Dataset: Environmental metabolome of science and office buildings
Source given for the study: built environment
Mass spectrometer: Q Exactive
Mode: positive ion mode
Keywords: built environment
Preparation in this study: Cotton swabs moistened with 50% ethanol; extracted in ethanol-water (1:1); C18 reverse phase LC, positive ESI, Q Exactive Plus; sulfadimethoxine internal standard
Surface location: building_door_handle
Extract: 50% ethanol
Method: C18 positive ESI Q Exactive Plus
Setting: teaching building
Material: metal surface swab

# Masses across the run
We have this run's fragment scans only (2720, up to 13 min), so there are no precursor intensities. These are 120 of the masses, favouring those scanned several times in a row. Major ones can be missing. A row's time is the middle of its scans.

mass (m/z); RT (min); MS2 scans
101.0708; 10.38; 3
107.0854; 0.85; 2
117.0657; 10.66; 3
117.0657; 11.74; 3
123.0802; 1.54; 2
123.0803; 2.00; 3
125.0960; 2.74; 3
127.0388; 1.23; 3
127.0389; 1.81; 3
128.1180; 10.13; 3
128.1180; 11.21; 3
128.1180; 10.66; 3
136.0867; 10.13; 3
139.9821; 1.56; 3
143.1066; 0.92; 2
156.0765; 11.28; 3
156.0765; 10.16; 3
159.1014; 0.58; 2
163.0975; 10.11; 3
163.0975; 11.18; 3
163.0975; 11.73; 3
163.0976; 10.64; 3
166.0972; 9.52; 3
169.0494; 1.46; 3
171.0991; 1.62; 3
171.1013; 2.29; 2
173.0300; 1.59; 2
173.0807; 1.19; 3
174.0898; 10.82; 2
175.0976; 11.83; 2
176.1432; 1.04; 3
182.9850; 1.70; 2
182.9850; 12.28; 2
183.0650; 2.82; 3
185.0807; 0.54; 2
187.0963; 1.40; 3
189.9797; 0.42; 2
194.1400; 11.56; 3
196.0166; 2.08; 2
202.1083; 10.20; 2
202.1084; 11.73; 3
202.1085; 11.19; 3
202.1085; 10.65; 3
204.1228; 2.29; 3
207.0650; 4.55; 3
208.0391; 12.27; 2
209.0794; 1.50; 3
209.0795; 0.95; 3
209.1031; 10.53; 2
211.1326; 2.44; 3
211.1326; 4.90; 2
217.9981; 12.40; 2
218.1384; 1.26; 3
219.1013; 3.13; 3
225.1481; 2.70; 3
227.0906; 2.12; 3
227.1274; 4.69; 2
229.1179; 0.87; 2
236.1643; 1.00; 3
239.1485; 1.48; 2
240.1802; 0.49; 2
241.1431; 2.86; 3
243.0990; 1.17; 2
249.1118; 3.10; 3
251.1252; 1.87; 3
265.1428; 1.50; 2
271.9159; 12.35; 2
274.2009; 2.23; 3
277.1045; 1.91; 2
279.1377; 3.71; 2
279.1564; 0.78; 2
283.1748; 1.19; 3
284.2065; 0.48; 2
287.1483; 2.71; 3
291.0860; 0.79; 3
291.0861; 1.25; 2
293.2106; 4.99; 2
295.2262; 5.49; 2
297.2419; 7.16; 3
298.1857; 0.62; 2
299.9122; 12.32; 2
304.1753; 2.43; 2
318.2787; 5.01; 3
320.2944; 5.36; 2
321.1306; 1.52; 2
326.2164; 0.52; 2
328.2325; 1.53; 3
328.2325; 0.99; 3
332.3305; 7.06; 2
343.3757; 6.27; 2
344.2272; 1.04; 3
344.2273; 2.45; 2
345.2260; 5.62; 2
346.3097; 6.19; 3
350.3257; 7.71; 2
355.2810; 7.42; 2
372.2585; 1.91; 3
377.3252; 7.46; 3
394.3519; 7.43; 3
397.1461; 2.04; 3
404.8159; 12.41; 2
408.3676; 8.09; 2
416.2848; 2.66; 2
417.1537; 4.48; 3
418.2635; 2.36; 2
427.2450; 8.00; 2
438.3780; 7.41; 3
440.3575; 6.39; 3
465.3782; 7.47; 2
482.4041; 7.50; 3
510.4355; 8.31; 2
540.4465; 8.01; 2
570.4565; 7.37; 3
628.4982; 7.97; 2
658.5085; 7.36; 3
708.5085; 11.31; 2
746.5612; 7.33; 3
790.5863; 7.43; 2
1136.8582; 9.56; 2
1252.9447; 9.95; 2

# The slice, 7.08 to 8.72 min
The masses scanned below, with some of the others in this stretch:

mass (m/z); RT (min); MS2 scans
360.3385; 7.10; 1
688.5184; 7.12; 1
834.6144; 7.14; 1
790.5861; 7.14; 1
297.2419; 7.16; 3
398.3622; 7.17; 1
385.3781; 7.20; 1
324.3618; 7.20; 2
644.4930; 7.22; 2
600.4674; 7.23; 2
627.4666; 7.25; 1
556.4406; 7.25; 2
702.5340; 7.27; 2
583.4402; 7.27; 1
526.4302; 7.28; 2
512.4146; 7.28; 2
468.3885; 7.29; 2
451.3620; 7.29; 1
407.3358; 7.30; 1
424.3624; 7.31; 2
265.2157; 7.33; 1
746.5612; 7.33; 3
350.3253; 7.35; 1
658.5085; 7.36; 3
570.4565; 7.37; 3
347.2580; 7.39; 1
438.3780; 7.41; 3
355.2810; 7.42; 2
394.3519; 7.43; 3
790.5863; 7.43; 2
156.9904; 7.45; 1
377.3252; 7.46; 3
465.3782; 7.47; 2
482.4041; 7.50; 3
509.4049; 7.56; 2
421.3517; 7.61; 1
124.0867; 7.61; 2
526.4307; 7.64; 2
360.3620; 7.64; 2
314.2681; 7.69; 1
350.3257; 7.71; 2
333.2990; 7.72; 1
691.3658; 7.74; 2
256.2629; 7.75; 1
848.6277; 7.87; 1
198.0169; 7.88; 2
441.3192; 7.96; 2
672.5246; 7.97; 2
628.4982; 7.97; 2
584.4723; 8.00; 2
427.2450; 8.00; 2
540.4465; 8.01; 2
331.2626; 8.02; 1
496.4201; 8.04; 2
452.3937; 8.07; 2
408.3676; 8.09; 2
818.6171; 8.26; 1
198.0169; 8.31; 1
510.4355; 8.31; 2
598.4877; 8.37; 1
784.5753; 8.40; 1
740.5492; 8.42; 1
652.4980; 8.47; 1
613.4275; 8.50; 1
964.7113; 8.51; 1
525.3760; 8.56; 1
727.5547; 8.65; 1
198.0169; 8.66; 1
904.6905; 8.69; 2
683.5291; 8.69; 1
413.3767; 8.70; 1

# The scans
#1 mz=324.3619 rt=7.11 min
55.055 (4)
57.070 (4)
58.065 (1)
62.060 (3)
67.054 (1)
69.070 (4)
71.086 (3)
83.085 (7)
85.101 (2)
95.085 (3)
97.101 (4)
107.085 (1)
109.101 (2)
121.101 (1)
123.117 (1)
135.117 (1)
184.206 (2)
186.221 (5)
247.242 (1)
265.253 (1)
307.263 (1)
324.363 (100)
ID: Ion C22H46N+, likely [M]+ of C22H46N; structure open.
Chance of each structure for C22H46N [M]+: C=CCCCCCCCC[N+](C)(C)CCCCCCCCCC (in silico), p=0.19; not listed, p=0.81
Fragment ions: 324.363 precursor; 186.221 C12H28N+; 184.206 C12H26N+; 123.117 C9H15+; 109.101 C8H13+; 97.101 C7H13+; 95.085 C7H11+; 85.101 C6H13+; 83.085 C6H11+; 71.086 C5H11+; 69.070 C5H9+; 67.054 C5H7+; 58.065 C3H8N+; 57.070 C4H9+; 55.055 C4H7+

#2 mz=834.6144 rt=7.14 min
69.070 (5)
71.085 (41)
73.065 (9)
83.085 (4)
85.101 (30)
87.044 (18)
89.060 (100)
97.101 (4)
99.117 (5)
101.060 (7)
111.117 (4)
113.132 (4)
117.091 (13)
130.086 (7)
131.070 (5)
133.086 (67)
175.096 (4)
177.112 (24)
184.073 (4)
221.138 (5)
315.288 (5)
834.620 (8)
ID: [M+NH4]+ of C41H84O15; a weak lead is CCCCCCCCCCCCCOCCOCCOCCOCCOCCOCCOCCOCCOCCOCCOCCOCCOCCOCCO or something close to it. Class: Organooxygen compounds.
Chance of each structure for C41H84O15 [M+NH4]+: CCCCCCCCCCCCCOCCOCCOCCOCCOCCOCCOCCOCCOCCOCCOCCOCCOCCOCCO, p=0.37; CC(C)CCCCCCCCCCOCCOCCOCCOCCOCCOCCOCCOCCOCCOCCOCCOCCOCCOCCO, p=0.05; not listed, p=0.58
Fragment ions: 834.620 precursor; 315.288 C19H39O3+; 221.138 C10H21O5+; 177.112 C8H17O4+; 133.086 C6H13O3+; 131.070 C6H11O3+; 117.091 C6H13O2+; 113.132 C8H17+; 101.060 C5H9O2+; 99.117 C7H15+; 97.101 C7H13+; 89.060 C4H9O2+; 87.044 C4H7O2+; 85.101 C6H13+; 73.065 C4H9O+; 71.085 C5H11+; 69.070 C5H9+

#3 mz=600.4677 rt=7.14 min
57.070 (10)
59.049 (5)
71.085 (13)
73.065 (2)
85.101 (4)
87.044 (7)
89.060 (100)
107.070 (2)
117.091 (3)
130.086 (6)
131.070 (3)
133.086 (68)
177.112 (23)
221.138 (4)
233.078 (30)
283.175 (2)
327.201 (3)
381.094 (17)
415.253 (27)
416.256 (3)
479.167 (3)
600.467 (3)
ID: [M+NH4]+ of C30H62O10; probably Polidocanol, CCCCCCCCCCCCOCCOCCOCCOCCOCCOCCOCCOCCOCCO or a near isomer. Class: Organooxygen compounds.
Fragment ions: 600.467 precursor; 415.253 C18H39O10+; 177.112 C8H17O4+; 133.086 C6H13O3+; 89.060 C4H9O2+; 87.044 C4H7O2+; 85.101 C6H13+; 71.085 C5H11+; 59.049 C3H7O+; 57.070 C4H9+

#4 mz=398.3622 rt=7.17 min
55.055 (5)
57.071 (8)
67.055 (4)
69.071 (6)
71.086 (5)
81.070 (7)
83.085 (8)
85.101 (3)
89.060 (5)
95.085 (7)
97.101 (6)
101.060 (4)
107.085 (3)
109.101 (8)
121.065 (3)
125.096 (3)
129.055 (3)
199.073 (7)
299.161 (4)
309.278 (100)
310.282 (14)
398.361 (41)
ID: Ion formula C24H48NO3+; adduct and structure open. Class: Fatty Acyls.
Chance of each structure for C24H48NO3 [M]+: CCCCCCCCC=CCCCCCCCC(=O)OCC[N+](C)(C)CCO, p=0.46; not listed, p=0.54
Fragment ions: 398.361 precursor; 309.278 C20H37O2+; 109.101 C8H13+; 97.101 C7H13+; 95.085 C7H11+; 83.085 C6H11+; 81.070 C6H9+; 71.086 C5H11+; 69.071 C5H9+; 67.055 C5H7+; 57.071 C4H9+; 55.055 C4H7+

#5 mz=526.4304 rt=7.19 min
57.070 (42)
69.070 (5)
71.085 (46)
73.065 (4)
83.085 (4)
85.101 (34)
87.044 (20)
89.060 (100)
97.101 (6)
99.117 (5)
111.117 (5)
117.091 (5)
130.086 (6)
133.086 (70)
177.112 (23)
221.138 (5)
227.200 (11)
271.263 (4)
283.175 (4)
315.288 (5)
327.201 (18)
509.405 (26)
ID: [M+NH4]+ of C27H56O8; a weak lead is CCCCCCCCCCCCCOCCOCCOCCOCCOCCOCCOCCO or something close to it. Class: Organooxygen compounds.
Fragment ions: 509.405 C27H57O8+; 327.201 C14H31O8+; 227.200 C14H27O2+; 117.091 C6H13O2+; 111.117 C8H15+; 99.117 C7H15+; 97.101 C7H13+; 87.044 C4H7O2+; 85.101 C6H13+; 83.085 C6H11+; 73.065 C4H9O+; 71.085 C5H11+; 69.070 C5H9+; 57.070 C4H9+

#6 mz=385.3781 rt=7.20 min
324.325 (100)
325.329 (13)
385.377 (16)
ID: Ion C23H49N2O2+, likely [M+H]+ of C23H48N2O2; structure open.
Chance of each structure for C23H48N2O2 [M+H]+: N,N-dimethyl-3-(octadecanoylamino)propan-1-amine oxide, CCCCCCCCCCCCCCCCCC(=O)NCCC[N+](C)(C)[O-], p=0.21; not listed, p=0.79
Fragment ions: 385.377 precursor; 324.325 C21H42NO+

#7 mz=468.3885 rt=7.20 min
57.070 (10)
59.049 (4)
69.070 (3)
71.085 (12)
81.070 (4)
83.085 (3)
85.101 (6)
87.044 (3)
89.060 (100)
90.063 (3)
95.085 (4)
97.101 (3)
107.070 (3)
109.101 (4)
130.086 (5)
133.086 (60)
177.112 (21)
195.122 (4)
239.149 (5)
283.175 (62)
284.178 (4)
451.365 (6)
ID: Ion C24H54NO7+, likely [M+NH4]+ of C24H50O7; structure open. Class: Organooxygen compounds.
Chance of each structure for C24H50O7 [M+NH4]+: Hexaethylene glycol monododecyl ether, CCCCCCCCCCCCOCCOCCOCCOCCOCCOCCO, p=0.38; CCCCCCCCCCC(C)OCCOCCOCCOCCOCCOCCO (in silico), p=0.05; not listed, p=0.57
Fragment ions: 283.175 C12H27O7+; 239.149 C10H23O6+; 95.085 C7H11+; 85.101 C6H13+; 71.085 C5H11+; 57.070 C4H9+

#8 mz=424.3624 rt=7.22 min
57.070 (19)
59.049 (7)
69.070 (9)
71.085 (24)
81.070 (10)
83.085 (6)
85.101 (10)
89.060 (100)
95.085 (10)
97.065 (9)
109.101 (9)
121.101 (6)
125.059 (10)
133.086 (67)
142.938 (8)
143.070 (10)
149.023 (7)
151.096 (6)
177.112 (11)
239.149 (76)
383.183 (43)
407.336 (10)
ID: [M+NH4]+ of C22H46O6; a weak lead is Laureth-5, CCCCCCCCCCCCOCCOCCOCCOCCOCCO or something close to it. Class: Organooxygen compounds.
Fragment ions: 407.336 C22H47O6+; 239.149 C10H23O6+; 151.096 C6H15O4+; 143.070 C7H11O3+; 125.059 C7H9O2+; 121.101 C9H13+; 109.101 C8H13+; 97.065 C6H9O+; 95.085 C7H11+; 85.101 C6H13+; 83.085 C6H11+; 81.070 C6H9+; 71.085 C5H11+; 69.070 C5H9+; 59.049 C3H7O+; 57.070 C4H9+

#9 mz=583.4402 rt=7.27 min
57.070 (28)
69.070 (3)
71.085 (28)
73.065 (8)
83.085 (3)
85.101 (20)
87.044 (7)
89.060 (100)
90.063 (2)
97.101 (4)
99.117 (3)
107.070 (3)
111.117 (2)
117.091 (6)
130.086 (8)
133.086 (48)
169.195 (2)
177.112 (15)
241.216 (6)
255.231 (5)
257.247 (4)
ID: Comes out with scan 3, and the two masses fit one molecule, C30H62O10, as [M+NH4]+ there and [M+H]+ here. [M+H]+ of C30H62O10; probably Polidocanol, CCCCCCCCCCCCOCCOCCOCCOCCOCCOCCOCCOCCOCCO or a near isomer. Class: Organooxygen compounds.
Fragment ions: 255.231 C16H31O2+; 241.216 C15H29O2+; 177.112 C8H17O4+; 133.086 C6H13O3+; 117.091 C6H13O2+; 97.101 C7H13+; 89.060 C4H9O2+; 87.044 C4H7O2+; 85.101 C6H13+; 73.065 C4H9O+; 71.085 C5H11+; 57.070 C4H9+

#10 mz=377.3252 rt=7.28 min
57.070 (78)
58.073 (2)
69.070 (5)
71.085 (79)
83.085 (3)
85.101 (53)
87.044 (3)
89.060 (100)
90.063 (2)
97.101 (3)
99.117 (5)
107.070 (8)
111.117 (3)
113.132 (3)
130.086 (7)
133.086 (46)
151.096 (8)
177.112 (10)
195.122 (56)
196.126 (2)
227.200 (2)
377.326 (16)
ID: [M+H]+ of C21H44O5; a weak lead is 2-[2-[2-(2-tridecoxyethoxy)ethoxy]ethoxy]ethanol, CCCCCCCCCCCCCOCCOCCOCCOCCO or something close to it. Class: Organooxygen compounds.
Fragment ions: 377.326 precursor; 195.122 C8H19O5+; 151.096 C6H15O4+; 107.070 C4H11O3+; 99.117 C7H15+; 85.101 C6H13+; 71.085 C5H11+; 69.070 C5H9+; 57.070 C4H9+

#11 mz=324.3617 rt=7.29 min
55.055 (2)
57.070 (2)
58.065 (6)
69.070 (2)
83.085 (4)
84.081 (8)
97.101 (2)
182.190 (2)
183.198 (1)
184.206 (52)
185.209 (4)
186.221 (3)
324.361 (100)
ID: Ion formula C22H46N+; adduct and structure open.
Fragment ions: 324.361 precursor; 186.221 C12H28N+; 184.206 C12H26N+; 182.190 C12H24N+; 84.081 C5H10N+; 83.085 C6H11+; 58.065 C3H8N+

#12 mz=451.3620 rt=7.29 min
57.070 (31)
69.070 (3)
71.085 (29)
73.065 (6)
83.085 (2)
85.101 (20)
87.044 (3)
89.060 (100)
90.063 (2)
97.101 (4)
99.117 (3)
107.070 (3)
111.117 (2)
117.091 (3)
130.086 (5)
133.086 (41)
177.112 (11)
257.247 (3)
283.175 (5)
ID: Elutes with scan 7, and the two masses fit one molecule, C24H50O7, as [M+NH4]+ there and [M+H]+ here. [M+H]+ of C24H50O7; a weak lead is Hexaethylene glycol monododecyl ether, CCCCCCCCCCCCOCCOCCOCCOCCOCCOCCO or something close to it. Class: Organooxygen compounds.
Fragment ions: 283.175 C12H27O7+; 85.101 C6H13+; 73.065 C4H9O+; 71.085 C5H11+; 57.070 C4H9+

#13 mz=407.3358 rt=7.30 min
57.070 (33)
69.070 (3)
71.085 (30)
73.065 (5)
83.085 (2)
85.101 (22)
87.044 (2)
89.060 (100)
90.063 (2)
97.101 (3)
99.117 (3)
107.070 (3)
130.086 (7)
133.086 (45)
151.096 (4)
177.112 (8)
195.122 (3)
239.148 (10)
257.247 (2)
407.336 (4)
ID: Elutes with scan 8, and together they fit one molecule, C22H46O6, as [M+NH4]+ there and [M+H]+ here. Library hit: Laureth-5; C22H46O6; [M+H]+; CCCCCCCCCCCCOCCOCCOCCOCCOCCO. Chain, branch and double-bond positions are not determined. (Organooxygen compounds).
Fragment ions: 407.336 precursor; 239.148 C10H23O6+; 195.122 C8H19O5+; 151.096 C6H15O4+; 99.117 C7H15+; 97.101 C7H13+; 87.044 C4H7O2+; 85.101 C6H13+; 83.085 C6H11+; 73.065 C4H9O+; 71.085 C5H11+; 69.070 C5H9+; 57.070 C4H9+

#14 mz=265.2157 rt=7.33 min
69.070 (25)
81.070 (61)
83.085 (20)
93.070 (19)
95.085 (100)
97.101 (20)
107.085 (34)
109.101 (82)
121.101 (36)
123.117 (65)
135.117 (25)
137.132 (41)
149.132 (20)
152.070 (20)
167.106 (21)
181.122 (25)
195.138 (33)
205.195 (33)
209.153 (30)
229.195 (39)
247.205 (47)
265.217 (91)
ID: Ion formula C17H29O2+; adduct and structure open.
Fragment ions: 265.217 precursor; 247.205 C17H27O+; 229.195 C17H25+; 209.153 C13H21O2+; 205.195 C15H25+; 195.138 C12H19O2+; 181.122 C11H17O2+; 167.106 C10H15O2+; 149.132 C11H17+; 137.132 C10H17+; 135.117 C10H15+; 123.117 C9H15+; 121.101 C9H13+; 109.101 C8H13+; 107.085 C8H11+; 97.101 C7H13+; 95.085 C7H11+; 93.070 C7H9+; 83.085 C6H11+; 81.070 C6H9+; 69.070 C5H9+

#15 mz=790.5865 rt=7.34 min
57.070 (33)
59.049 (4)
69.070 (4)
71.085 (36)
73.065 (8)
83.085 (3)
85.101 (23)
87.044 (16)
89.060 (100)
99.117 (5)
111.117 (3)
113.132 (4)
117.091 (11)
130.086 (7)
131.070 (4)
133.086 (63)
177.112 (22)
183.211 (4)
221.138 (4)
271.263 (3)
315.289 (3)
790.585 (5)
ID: Ion C39H84NO14+, likely [M+NH4]+ of C39H80O14; structure open. Class: Organooxygen compounds.
Chance of each structure for C39H80O14 [M+NH4]+: CCCCCCCCCCCCCOCCOCCOCCOCCOCCOCCOCCOCCOCCOCCOCCOCCOCCO, p=0.26; CC(C)CCCCCCCCCCOCCOCCOCCOCCOCCOCCOCCOCCOCCOCCOCCOCCOCCO, p=0.05; not listed, p=0.69
Fragment ions: 790.585 precursor; 221.138 C10H21O5+; 183.211 C13H27+; 177.112 C8H17O4+; 133.086 C6H13O3+; 131.070 C6H11O3+; 117.091 C6H13O2+; 99.117 C7H15+; 89.060 C4H9O2+; 87.044 C4H7O2+; 85.101 C6H13+; 73.065 C4H9O+; 71.085 C5H11+; 57.070 C4H9+

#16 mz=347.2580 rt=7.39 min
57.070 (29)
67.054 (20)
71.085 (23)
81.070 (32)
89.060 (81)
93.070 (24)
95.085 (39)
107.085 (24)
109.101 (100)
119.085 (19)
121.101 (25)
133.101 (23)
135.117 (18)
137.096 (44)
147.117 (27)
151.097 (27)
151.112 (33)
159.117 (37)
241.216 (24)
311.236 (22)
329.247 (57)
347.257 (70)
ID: Ion formula C22H35O3+; adduct and structure open.
Fragment ions: 347.257 precursor; 329.247 C22H33O2+; 311.236 C22H31O+; 241.216 C15H29O2+; 159.117 C12H15+; 151.112 C10H15O+; 147.117 C11H15+; 137.096 C9H13O+; 135.117 C10H15+; 133.101 C10H13+; 121.101 C9H13+; 119.085 C9H11+; 109.101 C8H13+; 107.085 C8H11+; 95.085 C7H11+; 93.070 C7H9+; 81.070 C6H9+; 71.085 C5H11+; 67.054 C5H7+; 57.070 C4H9+

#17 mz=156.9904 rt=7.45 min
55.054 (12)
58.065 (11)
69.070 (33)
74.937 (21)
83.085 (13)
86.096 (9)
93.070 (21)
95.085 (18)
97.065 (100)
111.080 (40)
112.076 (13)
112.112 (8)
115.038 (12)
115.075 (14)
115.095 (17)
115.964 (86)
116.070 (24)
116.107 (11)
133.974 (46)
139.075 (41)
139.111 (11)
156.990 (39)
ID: Reads as inorganic or metal-containing ion. A better scan would help confirm this.

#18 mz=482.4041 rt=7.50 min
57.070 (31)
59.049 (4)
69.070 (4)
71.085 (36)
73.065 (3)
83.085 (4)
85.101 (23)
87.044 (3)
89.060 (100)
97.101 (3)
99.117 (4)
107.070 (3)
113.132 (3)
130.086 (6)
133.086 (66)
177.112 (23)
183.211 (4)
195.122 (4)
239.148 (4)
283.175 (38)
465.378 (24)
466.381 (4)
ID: Ion C25H56NO7+, likely [M+NH4]+ of C25H52O7; structure open. Class: Organooxygen compounds.
Chance of each structure for C25H52O7 [M+NH4]+: CCCCCCCCCCCCCOCCOCCOCCOCCOCCOCCO, p=0.28; CCCCCCCCCCCC(C)OCCOCCOCCOCCOCCOCCO (in silico), p=0.06; not listed, p=0.66
Fragment ions: 465.378 C25H53O7+; 283.175 C12H27O7+; 85.101 C6H13+; 71.085 C5H11+; 69.070 C5H9+; 57.070 C4H9+

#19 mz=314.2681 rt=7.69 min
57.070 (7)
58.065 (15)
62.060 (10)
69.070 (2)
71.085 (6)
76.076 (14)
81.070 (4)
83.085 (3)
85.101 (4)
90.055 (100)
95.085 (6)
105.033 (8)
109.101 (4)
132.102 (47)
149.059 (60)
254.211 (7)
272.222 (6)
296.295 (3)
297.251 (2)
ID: [M+H]+ of C18H35NO3; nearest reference CCCCCCCCCCCCCCC(=O)NC(C)C(=O)O, or a close isomer. Chain isomers are possible.
Fragment ions: 272.222 C15H30NO3+; 254.211 C15H28NO2+; 132.102 C6H14NO2+; 109.101 C8H13+; 95.085 C7H11+; 90.055 C3H8NO2+; 85.101 C6H13+; 83.085 C6H11+; 81.070 C6H9+

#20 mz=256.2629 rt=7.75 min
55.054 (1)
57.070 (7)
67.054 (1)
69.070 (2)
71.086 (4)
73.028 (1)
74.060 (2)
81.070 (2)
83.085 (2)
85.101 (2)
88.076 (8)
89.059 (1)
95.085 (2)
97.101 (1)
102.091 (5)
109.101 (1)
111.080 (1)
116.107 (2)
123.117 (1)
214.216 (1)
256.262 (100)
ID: Level 2: Palmitamide | C16H33NO | [M+H]+ | CCCCCCCCCCCCCCCC(N)=O Lipid shorthand: FA 16:0 amide. The spectrum does not place double bonds or branches. (Lipids and lipid-like molecules > Fatty Acyls).
Fragment ions: 256.262 precursor; 116.107 C6H14NO+; 102.091 C5H12NO+; 97.101 C7H13+; 95.085 C7H11+; 88.076 C4H10NO+; 85.101 C6H13+; 83.085 C6H11+; 81.070 C6H9+; 74.060 C3H8NO+; 71.086 C5H11+; 69.070 C5H9+; 67.054 C5H7+; 57.070 C4H9+; 55.054 C4H7+

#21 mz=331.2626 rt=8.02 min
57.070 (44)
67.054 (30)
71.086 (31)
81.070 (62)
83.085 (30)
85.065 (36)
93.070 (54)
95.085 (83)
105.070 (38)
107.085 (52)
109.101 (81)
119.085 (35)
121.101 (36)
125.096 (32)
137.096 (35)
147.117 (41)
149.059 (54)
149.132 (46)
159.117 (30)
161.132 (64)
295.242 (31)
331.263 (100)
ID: Ion C22H35O2+, likely [M+H]+ of C22H34O2; structure open.
Chance of each structure for C22H34O2 [M+H]+: C=C1CCC2C3CCC4CC(OC(C)=O)CCC4(C)C3CCC12C, p=0.39; C=CC1CCC2C3CCC4CC(OC=O)CCC4(C)C3CCC12C, p=0.10; CC(=O)OC1CCC2(C)C(CCC3C4=C(CCC32)C(C)(C)CC4)C1, p=0.05; C#CC(O)C1CCC2C3CCC4CC(O)CCC4(C)C3CCC12C, p=0.03; not listed, p=0.43
Fragment ions: 331.263 precursor; 295.242 C22H31+; 161.132 C12H17+; 159.117 C12H15+; 149.132 C11H17+; 149.059 C9H9O2+; 147.117 C11H15+; 137.096 C9H13O+; 125.096 C8H13O+; 121.101 C9H13+; 119.085 C9H11+; 109.101 C8H13+; 107.085 C8H11+; 105.070 C8H9+; 95.085 C7H11+; 93.070 C7H9+; 85.065 C5H9O+; 83.085 C6H11+; 81.070 C6H9+; 71.086 C5H11+; 67.054 C5H7+; 57.070 C4H9+

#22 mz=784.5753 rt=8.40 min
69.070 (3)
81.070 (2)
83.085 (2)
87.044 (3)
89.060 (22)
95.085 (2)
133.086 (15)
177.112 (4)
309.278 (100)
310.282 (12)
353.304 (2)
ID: Ion C40H82NO13+, likely [M+NH4]+ of C40H78O13; structure open.
Chance of each structure for C40H78O13 [M+NH4]+: CCCCCCCCC=CCCCCCCCC(=O)OCCOCCOCCOCCOCCOCCOCCOCCOCCOCCOCCO (in silico), p=0.20; not listed, p=0.80
Fragment ions: 309.278 C20H37O2+; 177.112 C8H17O4+; 133.086 C6H13O3+; 89.060 C4H9O2+

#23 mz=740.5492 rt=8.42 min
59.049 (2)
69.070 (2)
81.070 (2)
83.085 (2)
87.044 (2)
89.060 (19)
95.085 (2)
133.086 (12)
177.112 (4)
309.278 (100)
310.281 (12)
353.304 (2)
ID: Ion C38H78NO12+, likely [M+NH4]+ of C38H74O12; structure open. Class: Fatty Acyls.
Chance of each structure for C38H74O12 [M+NH4]+: CCCCCCCCC=CCCCCCCCC(=O)OCCOCCOCCOCCOCCOCCOCCOCCOCCOCCO (in silico), p=0.22; not listed, p=0.78
Fragment ions: 309.278 C20H37O2+; 177.112 C8H17O4+; 133.086 C6H13O3+; 89.060 C4H9O2+

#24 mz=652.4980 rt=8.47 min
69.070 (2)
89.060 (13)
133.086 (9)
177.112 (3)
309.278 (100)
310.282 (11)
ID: [M+NH4]+ of C34H66O10; a weak lead is CCCCCCCCC=CCCCCCCCC(=O)OCCOCCOCCOCCOCCOCCOCCOCCO or something close to it. Class: Fatty Acyls.
Fragment ions: 309.278 C20H37O2+

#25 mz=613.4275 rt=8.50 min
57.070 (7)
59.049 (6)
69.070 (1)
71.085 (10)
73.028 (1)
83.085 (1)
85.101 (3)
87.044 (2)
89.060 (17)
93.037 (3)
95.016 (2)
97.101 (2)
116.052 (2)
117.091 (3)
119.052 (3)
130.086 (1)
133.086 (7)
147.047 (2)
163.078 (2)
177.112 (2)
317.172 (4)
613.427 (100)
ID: Ion C32H62NaO9+, likely [M+Na]+ of C32H62O9; structure open. Class: Fatty Acyls. This ion alone may not settle the call.
Fragment ions: 613.427 precursor; 117.091 C6H13O2+; 97.101 C7H13+; 87.044 C4H7O2+; 85.101 C6H13+; 83.085 C6H11+; 73.028 C3H5O2+; 71.085 C5H11+; 69.070 C5H9+; 59.049 C3H7O+; 57.070 C4H9+

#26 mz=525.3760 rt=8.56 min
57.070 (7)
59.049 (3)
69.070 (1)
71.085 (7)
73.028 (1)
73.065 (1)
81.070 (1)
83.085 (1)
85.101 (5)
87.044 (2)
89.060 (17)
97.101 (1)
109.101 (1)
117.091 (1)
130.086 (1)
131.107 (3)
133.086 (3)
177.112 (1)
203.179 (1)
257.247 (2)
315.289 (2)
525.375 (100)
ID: Best ion formula, uncertain: C28H54NaO7+. This ion alone may not settle the call.
Fragment ions: 525.375 precursor; 315.289 C19H39O3+; 257.247 C16H33O2+; 203.179 C15H23+; 131.107 C7H15O2+; 117.091 C6H13O2+; 109.101 C8H13+; 97.101 C7H13+; 87.044 C4H7O2+; 85.101 C6H13+; 83.085 C6H11+; 81.070 C6H9+; 73.065 C4H9O+; 73.028 C3H5O2+; 71.085 C5H11+; 69.070 C5H9+; 59.049 C3H7O+; 57.070 C4H9+

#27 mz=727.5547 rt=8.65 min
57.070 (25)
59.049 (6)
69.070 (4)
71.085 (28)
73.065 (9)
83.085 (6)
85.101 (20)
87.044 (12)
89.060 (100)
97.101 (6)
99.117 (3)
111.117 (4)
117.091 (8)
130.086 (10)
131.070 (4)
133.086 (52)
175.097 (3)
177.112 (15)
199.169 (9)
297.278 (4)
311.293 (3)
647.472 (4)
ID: Ion C38H79O12+, likely [M+H]+ of C38H78O12; structure open. Class: Organooxygen compounds.
Chance of each structure for C38H78O12 [M+H]+: CCCCCCCCCCCCCCCCOCCOCCOCCOCCOCCOCCOCCOCCOCCOCCOCCO, p=0.50; not listed, p=0.50
Fragment ions: 647.472 C35H67O10+; 199.169 C12H23O2+; 177.112 C8H17O4+; 133.086 C6H13O3+; 117.091 C6H13O2+; 97.101 C7H13+; 89.060 C4H9O2+; 87.044 C4H7O2+; 85.101 C6H13+; 83.085 C6H11+; 73.065 C4H9O+; 71.085 C5H11+; 59.049 C3H7O+; 57.070 C4H9+

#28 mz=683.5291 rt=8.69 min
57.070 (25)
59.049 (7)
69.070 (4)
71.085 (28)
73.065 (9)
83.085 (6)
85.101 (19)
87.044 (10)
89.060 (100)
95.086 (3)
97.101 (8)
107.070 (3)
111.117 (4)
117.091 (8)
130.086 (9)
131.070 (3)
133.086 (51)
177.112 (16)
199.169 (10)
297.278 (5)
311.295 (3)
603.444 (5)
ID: Ion C36H75O11+, likely [M+H]+ of C36H74O11; structure open. Class: Organooxygen compounds.
Chance of each structure for C36H74O11 [M+H]+: CCCCCCCCCCCCCCCCOCCOCCOCCOCCOCCOCCOCCOCCOCCOCCO, p=0.49; CCCCCCCCCCCCCCOCC(C)OCC(C)OCCOCCOCCOCCOCCOCCOCCOCCO (in silico), p=0.03; not listed, p=0.48
Fragment ions: 603.444 C33H63O9+; 297.278 C19H37O2+; 199.169 C12H23O2+; 177.112 C8H17O4+; 133.086 C6H13O3+; 117.091 C6H13O2+; 111.117 C8H15+; 97.101 C7H13+; 89.060 C4H9O2+; 87.044 C4H7O2+; 85.101 C6H13+; 83.085 C6H11+; 73.065 C4H9O+; 71.085 C5H11+; 69.070 C5H9+; 59.049 C3H7O+; 57.070 C4H9+

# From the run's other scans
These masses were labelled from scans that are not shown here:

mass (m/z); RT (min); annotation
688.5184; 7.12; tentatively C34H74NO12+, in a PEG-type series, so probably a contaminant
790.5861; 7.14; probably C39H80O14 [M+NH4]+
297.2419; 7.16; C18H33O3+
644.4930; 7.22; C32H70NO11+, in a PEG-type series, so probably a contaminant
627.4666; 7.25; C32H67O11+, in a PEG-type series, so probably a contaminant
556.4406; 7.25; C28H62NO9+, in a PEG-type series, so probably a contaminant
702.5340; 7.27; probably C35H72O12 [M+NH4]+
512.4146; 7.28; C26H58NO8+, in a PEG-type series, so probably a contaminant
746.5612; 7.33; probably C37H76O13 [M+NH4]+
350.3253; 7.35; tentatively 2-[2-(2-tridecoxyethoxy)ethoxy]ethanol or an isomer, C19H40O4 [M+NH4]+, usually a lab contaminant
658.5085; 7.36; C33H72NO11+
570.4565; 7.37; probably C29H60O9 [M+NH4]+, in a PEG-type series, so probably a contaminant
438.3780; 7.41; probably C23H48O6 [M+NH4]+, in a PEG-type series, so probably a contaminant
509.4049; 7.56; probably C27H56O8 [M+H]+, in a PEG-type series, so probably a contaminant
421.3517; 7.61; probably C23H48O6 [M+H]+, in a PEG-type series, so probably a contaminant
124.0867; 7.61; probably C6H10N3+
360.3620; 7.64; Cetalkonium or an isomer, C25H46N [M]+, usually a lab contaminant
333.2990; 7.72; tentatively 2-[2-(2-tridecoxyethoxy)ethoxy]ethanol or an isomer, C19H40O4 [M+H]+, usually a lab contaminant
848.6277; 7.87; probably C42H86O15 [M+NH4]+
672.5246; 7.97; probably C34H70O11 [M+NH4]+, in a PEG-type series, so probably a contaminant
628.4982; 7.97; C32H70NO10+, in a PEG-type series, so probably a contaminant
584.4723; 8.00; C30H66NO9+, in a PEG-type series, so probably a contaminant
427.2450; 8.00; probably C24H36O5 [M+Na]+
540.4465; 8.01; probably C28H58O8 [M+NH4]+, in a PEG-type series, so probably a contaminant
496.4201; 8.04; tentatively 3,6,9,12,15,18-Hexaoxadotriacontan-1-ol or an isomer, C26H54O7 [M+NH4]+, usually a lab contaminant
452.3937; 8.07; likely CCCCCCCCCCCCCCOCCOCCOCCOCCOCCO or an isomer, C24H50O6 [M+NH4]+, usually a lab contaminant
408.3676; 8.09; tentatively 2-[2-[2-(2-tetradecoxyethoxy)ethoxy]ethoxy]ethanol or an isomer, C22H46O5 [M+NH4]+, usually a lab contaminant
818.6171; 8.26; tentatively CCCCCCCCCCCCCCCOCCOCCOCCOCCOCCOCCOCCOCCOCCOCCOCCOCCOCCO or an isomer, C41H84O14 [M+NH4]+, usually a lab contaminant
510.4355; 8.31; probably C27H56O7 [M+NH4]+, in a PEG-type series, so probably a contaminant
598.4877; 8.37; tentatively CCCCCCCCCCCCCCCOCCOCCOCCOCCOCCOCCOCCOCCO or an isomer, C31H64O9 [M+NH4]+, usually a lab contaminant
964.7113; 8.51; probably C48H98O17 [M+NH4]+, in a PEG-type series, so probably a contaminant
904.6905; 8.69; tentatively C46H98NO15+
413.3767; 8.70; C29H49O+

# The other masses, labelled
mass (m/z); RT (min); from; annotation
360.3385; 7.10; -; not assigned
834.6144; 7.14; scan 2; tentatively CCCCCCCCCCCCCOCCOCCOCCOCCOCCOCCOCCOCCOCCOCCOCCOCCOCCOCCO or an isomer, C41H84O15 [M+NH4]+, usually a lab contaminant
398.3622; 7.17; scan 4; C24H48NO3+
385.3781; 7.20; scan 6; probably C23H48N2O2 [M+H]+
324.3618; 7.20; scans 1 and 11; probably C22H46N [M]+
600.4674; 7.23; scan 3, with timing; probably [M+NH4]+ of the molecule that gives 583.4402 (likely Polidocanol or an isomer), usually a lab contaminant
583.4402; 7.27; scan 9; likely Polidocanol or an isomer, C30H62O10 [M+H]+, usually a lab contaminant
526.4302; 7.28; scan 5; tentatively CCCCCCCCCCCCCOCCOCCOCCOCCOCCOCCOCCO or an isomer, C27H56O8 [M+NH4]+, usually a lab contaminant
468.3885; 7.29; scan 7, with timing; probably [M+NH4]+ of the molecule that gives 451.3620 (tentatively Hexaethylene glycol monododecyl ether or an isomer), usually a lab contaminant
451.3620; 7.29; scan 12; tentatively Hexaethylene glycol monododecyl ether or an isomer, C24H50O7 [M+H]+, usually a lab contaminant
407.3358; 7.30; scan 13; putatively Laureth-5 or an isomer, C22H46O6 [M+H]+, usually a lab contaminant
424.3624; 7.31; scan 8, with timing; probably [M+NH4]+ of the molecule that gives 407.3358 (putatively Laureth-5 or an isomer), usually a lab contaminant
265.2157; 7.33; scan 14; C17H29O2+
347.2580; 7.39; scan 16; C22H35O3+
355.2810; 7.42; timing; probably [M+Na]+ of the molecule that gives 350.3253 (tentatively 2-[2-(2-tridecoxyethoxy)ethoxy]ethanol or an isomer), usually a lab contaminant
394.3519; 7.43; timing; probably [M+NH4]+ of the molecule that gives 377.3252 (C21H44O5), usually a lab contaminant
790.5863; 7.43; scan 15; probably C39H80O14 [M+NH4]+
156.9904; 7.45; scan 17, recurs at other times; probably an inorganic or metal-containing ion (perhaps background, or a peak's tail)
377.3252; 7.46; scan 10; tentatively 2-[2-[2-(2-tridecoxyethoxy)ethoxy]ethoxy]ethanol or an isomer, C21H44O5 [M+H]+, usually a lab contaminant
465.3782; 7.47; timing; probably [M+H]+ of the molecule that gives 482.4041 (C25H52O7), in a PEG-type series, so probably a contaminant
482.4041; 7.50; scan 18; probably C25H52O7 [M+NH4]+, in a PEG-type series, so probably a contaminant
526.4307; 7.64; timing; probably [M+NH4]+ of the molecule that gives 509.4049 (C27H56O8), in a PEG-type series, so probably a contaminant
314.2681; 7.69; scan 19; tentatively CCCCCCCCCCCCCCC(=O)NC(C)C(=O)O or an isomer, C18H35NO3 [M+H]+
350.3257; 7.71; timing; probably [M+NH4]+ of the molecule that gives 333.2990 (tentatively 2-[2-(2-tridecoxyethoxy)ethoxy]ethanol or an isomer), usually a lab contaminant
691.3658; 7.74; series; likely a PEG-type polymer or detergent, one of a series with steps of C2H4O
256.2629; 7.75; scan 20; putatively Palmitamide or an isomer, C16H33NO [M+H]+, usually a lab contaminant
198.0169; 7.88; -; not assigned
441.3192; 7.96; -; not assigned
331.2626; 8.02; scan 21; probably C22H34O2 [M+H]+
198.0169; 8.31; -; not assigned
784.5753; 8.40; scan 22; probably C40H78O13 [M+NH4]+
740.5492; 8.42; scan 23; probably C38H74O12 [M+NH4]+
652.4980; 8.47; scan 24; tentatively CCCCCCCCC=CCCCCCCCC(=O)OCCOCCOCCOCCOCCOCCOCCOCCO or an isomer, C34H66O10 [M+NH4]+, usually a lab contaminant
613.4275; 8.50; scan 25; probably C32H62O9 [M+Na]+
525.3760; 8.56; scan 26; tentatively C28H54NaO7+
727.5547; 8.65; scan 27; probably C38H78O12 [M+H]+
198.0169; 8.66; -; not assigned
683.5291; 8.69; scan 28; probably C36H74O11 [M+H]+

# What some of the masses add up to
- At 7.27 min, 2 masses probably come from one molecule, likely Polidocanol or an isomer (C30H62O10), usually a lab contaminant: 583.4402 [M+H]+ and 600.4674 [M+NH4]+.
- At 7.29 min, 2 masses probably come from one molecule, tentatively Hexaethylene glycol monododecyl ether or an isomer (C24H50O7), usually a lab contaminant: 451.3620 [M+H]+ and 468.3885 [M+NH4]+.
- At 7.30 min, 2 masses probably come from one molecule, putatively Laureth-5 or an isomer (C22H46O6), usually a lab contaminant: 407.3358 [M+H]+ and 424.3624 [M+NH4]+.
- At 7.35 min, 2 masses probably come from one molecule, tentatively 2-[2-(2-tridecoxyethoxy)ethoxy]ethanol or an isomer (C19H40O4), usually a lab contaminant: 350.3253 [M+NH4]+ and 355.2810 [M+Na]+.
- At 7.46 min, 2 masses probably come from one molecule, tentatively 2-[2-[2-(2-tridecoxyethoxy)ethoxy]ethoxy]ethanol or an isomer (C21H44O5), usually a lab contaminant: 377.3252 [M+H]+ and 394.3519 [M+NH4]+.
- At 7.50 min, 2 masses probably come from one molecule, C25H52O7, in a PEG-type series, so probably a contaminant: 482.4041 [M+NH4]+ and 465.3782 [M+H]+.
- At 7.56 min, 2 masses probably come from one molecule, C27H56O8, in a PEG-type series, so probably a contaminant: 509.4049 [M+H]+ and 526.4307 [M+NH4]+.
- At 7.72 min, 2 masses probably come from one molecule, tentatively 2-[2-(2-tridecoxyethoxy)ethoxy]ethanol or an isomer (C19H40O4), usually a lab contaminant: 333.2990 [M+H]+ and 350.3257 [M+NH4]+.